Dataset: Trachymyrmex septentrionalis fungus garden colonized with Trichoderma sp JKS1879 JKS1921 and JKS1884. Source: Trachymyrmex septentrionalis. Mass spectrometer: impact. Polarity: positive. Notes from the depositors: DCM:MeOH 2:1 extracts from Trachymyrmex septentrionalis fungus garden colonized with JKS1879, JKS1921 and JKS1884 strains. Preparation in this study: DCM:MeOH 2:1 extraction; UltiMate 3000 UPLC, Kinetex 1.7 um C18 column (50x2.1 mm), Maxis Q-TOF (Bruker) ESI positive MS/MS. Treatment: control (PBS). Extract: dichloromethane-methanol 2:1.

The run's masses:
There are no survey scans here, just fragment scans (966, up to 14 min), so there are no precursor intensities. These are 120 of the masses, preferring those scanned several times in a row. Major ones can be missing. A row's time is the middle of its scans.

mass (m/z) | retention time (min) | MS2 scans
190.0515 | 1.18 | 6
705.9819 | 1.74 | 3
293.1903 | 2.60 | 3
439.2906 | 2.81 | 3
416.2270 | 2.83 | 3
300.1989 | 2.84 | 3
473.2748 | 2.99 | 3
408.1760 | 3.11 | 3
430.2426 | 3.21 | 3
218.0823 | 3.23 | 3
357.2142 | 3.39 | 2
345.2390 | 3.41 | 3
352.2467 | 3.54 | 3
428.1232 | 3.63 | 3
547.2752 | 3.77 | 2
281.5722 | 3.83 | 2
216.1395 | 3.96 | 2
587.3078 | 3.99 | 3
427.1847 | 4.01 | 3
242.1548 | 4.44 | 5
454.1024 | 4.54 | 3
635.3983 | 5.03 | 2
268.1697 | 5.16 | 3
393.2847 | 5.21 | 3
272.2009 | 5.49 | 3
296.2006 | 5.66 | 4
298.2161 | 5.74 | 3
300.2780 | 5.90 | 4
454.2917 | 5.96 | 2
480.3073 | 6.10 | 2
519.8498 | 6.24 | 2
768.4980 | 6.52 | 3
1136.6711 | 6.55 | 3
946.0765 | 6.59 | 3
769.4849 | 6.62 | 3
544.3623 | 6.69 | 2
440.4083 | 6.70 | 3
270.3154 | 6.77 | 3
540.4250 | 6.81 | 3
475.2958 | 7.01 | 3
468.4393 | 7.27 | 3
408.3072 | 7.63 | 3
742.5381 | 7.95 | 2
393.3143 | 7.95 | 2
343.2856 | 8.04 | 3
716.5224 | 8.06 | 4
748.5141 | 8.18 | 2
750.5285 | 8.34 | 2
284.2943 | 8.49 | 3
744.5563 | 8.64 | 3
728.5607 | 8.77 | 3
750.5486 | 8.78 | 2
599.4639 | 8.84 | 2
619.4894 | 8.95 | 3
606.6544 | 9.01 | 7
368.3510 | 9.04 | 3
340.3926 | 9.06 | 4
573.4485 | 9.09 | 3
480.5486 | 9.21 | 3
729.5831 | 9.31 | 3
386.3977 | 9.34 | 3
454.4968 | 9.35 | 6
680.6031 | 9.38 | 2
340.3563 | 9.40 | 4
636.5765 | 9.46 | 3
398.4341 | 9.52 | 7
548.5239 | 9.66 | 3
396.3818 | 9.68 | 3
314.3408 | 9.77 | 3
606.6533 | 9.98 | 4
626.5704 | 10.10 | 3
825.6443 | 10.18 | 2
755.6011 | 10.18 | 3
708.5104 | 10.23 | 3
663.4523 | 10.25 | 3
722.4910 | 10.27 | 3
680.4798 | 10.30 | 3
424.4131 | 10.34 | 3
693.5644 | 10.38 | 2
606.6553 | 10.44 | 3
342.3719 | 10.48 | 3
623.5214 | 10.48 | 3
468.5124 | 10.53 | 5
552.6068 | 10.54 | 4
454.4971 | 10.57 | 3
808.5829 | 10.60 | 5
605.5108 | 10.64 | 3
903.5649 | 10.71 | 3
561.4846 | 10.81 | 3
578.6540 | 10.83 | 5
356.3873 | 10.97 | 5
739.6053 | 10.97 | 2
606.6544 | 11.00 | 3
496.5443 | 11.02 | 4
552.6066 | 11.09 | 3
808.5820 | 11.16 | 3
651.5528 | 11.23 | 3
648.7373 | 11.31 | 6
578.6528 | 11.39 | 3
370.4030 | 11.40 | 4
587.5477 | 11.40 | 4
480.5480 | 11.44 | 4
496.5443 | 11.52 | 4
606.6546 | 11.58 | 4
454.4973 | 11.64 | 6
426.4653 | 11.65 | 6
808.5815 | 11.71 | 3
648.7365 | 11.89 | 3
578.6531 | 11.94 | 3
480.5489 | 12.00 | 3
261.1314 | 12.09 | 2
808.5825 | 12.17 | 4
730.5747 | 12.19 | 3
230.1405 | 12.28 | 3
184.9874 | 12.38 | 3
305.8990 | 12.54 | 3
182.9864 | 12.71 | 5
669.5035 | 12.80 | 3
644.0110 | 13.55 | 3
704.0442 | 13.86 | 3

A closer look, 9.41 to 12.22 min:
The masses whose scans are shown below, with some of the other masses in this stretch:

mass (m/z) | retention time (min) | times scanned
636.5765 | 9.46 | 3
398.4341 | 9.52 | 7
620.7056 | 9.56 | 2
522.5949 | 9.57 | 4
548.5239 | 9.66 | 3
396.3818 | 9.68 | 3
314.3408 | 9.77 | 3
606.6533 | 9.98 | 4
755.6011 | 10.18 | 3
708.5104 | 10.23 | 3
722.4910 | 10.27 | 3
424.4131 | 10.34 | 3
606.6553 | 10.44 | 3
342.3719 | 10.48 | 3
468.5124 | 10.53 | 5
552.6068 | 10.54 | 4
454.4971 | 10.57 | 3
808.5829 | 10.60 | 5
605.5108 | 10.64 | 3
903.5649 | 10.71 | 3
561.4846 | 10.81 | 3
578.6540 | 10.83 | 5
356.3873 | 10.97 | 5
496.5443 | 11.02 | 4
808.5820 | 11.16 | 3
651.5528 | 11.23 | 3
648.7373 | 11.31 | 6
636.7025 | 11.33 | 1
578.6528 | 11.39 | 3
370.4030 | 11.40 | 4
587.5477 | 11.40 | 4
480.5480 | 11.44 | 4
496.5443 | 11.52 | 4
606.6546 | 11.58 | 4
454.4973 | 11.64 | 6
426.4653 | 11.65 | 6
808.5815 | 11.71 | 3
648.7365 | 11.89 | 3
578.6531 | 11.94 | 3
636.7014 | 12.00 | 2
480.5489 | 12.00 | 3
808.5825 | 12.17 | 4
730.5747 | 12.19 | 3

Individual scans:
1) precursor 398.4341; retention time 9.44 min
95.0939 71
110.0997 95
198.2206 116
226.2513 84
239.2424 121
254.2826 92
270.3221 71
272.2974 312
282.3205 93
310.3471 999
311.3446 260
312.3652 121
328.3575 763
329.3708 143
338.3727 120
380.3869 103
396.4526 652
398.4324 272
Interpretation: Ion formula probably C26H56NO+. Estimated probability 0.77.
Assigned peaks: 272.2974 C17H38NO+; 310.3471 C21H44N+ (C5H12O lost); 312.3652 C21H46N+ (C5H10O lost); 328.3575 C21H46NO+ (C5H10 lost)

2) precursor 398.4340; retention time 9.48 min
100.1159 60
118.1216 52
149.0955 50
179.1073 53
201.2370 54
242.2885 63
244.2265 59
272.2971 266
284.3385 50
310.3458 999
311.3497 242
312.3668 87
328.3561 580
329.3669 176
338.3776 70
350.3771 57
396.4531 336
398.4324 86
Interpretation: Ion formula probably C26H56NO+. This scan alone may not settle the call.

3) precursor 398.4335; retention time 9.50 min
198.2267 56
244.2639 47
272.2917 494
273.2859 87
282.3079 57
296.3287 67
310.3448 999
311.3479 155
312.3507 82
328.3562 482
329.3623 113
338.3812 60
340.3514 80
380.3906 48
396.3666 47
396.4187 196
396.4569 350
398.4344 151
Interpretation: Ion formula probably C26H56NO+. This scan alone may not settle the call.

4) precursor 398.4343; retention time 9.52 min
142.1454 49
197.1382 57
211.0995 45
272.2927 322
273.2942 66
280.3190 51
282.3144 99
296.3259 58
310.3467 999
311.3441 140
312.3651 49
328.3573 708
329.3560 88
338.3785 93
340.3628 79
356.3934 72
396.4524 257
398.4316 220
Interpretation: Ion formula probably C26H56NO+. This scan alone may not settle the call. Estimated probability 0.81.
Assigned peaks: 310.3467 C21H44N+ (C5H12O lost); 312.3651 C21H46N+ (C5H10O lost); 328.3573 C21H46NO+ (C5H10 lost); 338.3785 C23H48N+ (C3H8O lost); 356.3934 C23H50NO+ (C3H6 lost)

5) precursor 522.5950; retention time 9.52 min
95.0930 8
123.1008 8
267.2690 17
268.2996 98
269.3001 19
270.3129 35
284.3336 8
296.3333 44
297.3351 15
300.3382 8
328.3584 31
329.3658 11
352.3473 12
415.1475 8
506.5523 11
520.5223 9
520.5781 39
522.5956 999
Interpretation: Ion formula probably C36H76N+.

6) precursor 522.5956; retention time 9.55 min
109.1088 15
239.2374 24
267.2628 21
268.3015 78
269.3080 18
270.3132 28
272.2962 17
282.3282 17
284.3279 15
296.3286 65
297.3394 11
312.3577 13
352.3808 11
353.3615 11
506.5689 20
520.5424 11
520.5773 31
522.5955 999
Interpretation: Ion formula probably C36H76N+.

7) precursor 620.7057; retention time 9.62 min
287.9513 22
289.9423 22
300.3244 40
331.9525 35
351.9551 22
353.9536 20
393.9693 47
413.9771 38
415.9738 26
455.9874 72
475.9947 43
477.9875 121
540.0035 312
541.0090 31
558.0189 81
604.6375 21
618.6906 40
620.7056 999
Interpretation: Likely inorganic or metal-containing ion. Estimated probability 0.80.

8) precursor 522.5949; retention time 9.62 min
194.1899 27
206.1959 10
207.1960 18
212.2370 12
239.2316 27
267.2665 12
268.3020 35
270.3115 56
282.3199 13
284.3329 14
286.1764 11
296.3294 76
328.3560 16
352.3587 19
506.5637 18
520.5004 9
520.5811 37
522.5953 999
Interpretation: Ion formula probably C36H76N+.

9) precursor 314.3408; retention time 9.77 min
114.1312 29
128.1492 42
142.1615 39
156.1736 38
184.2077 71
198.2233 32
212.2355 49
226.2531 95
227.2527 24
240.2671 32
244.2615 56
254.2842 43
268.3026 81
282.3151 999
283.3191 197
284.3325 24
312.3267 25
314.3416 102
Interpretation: Likely formula C20H43NO ([M+H]+, ion C20H44NO+). Estimated probability 0.92.
Assigned peaks: 184.2077 C12H26N+; 226.2531 C15H32N+ (C5H12O lost); 254.2842 C17H36N+ (C3H8O lost); 268.3026 C18H38N+ (C2H6O lost); 282.3151 C19H40N+ (CH4O lost); 314.3416 C20H44NO+ precursor

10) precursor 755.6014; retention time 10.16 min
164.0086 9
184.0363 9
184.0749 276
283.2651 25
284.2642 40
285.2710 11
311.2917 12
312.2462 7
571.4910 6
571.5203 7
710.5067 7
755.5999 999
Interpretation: SM 38:3;O2, C43H83N2O6P, [M+H]+; sphingomyelin by its class-specific fragments.
Assigned peaks: 184.0749 C5H15NO4P+; 283.2651 C18H35O2+

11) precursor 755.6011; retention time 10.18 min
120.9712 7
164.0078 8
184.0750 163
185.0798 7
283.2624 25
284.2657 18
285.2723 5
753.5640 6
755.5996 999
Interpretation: [M+H]+ of SM 38:3;O2, C43H83N2O6P (rule-based lipid annotation). Sum composition; the individual chains are not resolved.
Assigned peaks: 184.0750 C5H15NO4P+; 283.2624 C18H35O2+

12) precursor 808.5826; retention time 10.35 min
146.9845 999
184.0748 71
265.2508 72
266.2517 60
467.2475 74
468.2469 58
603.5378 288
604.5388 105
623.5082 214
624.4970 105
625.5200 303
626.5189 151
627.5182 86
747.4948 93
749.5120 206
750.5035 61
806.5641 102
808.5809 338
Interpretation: Probably PC 38:5, C46H82NO8P, as [M+H]+. Estimated probability 0.74.
Assigned peaks: 146.9845 C4H4O4P+; 184.0748 C5H15NO4P+; 603.5378 C39H71O4+; 749.5120 C43H74O8P+ (C3H9N lost); 808.5809 C46H83NO8P+ precursor

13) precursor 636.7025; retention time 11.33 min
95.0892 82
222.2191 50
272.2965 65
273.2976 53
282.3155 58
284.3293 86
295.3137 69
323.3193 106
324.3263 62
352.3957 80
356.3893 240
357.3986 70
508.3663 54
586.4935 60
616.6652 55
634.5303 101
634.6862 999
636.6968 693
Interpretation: Candidate ion formulas, none certain: C43H90NO+ 0.60. If C43H90NO+: peaks explained: 356.3893 C23H50NO+, 352.3957 C24H50N+, 282.3155 C19H40N+, 272.2965 C17H38NO+. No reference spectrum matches.

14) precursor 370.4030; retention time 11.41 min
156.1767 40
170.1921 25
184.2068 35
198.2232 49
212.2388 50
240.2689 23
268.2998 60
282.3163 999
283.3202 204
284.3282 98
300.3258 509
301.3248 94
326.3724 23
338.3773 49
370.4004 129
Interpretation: The ion is C24H52NO+. Estimated probability 0.99. Likely class: Organonitrogen compounds.
Assigned peaks: 198.2232 C13H28N+; 212.2388 C14H30N+; 268.2998 C18H38N+; 282.3163 C19H40N+ (C5H12O lost); 300.3258 C19H42NO+ (C5H10 lost); 338.3773 C23H48N+ (CH4O lost)

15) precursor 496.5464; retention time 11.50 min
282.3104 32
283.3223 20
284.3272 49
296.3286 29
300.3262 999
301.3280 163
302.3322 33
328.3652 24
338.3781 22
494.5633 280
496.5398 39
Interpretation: The ion is C33H70NO+. Estimated probability 1.00.
Assigned peaks: 300.3262 C19H42NO+

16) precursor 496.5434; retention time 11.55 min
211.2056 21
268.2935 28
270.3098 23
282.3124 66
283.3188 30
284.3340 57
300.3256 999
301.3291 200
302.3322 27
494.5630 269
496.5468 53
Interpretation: The ion is C33H70NO+. Estimated probability 1.00.
Assigned peaks: 284.3340 C19H42N+; 300.3256 C19H42NO+; 496.5468 C33H70NO+ precursor

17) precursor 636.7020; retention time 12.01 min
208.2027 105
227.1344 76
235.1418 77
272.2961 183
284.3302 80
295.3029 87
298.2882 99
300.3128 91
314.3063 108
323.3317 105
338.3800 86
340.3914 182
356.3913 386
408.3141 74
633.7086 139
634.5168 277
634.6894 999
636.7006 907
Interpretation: Ion formula probably C43H90NO+.

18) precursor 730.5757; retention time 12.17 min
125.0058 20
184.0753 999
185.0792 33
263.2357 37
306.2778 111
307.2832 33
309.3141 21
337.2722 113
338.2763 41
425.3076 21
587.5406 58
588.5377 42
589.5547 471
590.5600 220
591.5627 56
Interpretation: The ion is C41H81NO7P+. Estimated probability 0.99. Likely class: Glycerophospholipids.
Assigned peaks: 587.5406 C39H71O3+; 588.5377 C38H70NO3+; 589.5547 C39H73O3+

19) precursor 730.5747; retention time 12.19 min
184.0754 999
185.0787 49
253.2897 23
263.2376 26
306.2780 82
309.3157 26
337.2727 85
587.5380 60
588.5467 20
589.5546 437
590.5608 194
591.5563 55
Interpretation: The ion is C41H81NO7P+. Estimated probability 0.99. Likely class: Glycerophospholipids.

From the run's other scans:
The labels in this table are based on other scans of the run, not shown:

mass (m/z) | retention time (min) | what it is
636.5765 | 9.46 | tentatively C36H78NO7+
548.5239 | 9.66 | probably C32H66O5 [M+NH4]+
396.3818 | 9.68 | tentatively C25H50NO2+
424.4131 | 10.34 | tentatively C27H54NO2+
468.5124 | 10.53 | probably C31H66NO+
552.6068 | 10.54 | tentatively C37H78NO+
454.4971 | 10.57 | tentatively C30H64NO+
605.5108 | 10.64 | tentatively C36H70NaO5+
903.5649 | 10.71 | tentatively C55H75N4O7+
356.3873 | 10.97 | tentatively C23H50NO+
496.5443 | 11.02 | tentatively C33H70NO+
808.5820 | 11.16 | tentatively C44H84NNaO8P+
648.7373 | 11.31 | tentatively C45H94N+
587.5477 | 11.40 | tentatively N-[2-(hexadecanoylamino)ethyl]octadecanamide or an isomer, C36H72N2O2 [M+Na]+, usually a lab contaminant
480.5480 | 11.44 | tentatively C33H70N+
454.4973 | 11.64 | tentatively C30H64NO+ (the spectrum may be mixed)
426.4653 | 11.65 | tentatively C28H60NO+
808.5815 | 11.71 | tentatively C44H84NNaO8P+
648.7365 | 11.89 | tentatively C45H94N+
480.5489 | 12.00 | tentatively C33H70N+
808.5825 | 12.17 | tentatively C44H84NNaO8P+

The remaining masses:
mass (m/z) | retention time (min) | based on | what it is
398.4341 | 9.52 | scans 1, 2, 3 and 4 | tentatively C26H56NO+
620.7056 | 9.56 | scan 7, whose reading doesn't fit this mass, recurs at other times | unknown (perhaps background, or a peak's tail)
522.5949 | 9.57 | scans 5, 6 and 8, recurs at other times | tentatively C36H76N+ (perhaps background, or a peak's tail)
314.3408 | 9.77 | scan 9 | probably C20H43NO [M+H]+
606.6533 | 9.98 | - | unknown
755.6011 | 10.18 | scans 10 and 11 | SM 38:3;O2, C43H83N2O6P [M+H]+
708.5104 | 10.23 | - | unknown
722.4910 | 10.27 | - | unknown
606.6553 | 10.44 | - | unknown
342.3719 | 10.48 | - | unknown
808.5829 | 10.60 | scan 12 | likely PC 38:5, C46H82NO8P [M+H]+
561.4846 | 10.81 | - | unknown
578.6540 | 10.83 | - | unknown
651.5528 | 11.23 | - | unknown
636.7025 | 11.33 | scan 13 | unknown
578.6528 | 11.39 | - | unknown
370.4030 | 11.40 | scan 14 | C24H52NO+
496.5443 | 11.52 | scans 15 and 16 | C33H70NO+
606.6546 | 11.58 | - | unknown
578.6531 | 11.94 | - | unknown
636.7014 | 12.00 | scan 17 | tentatively C43H90NO+
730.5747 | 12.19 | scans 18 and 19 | C41H81NO7P+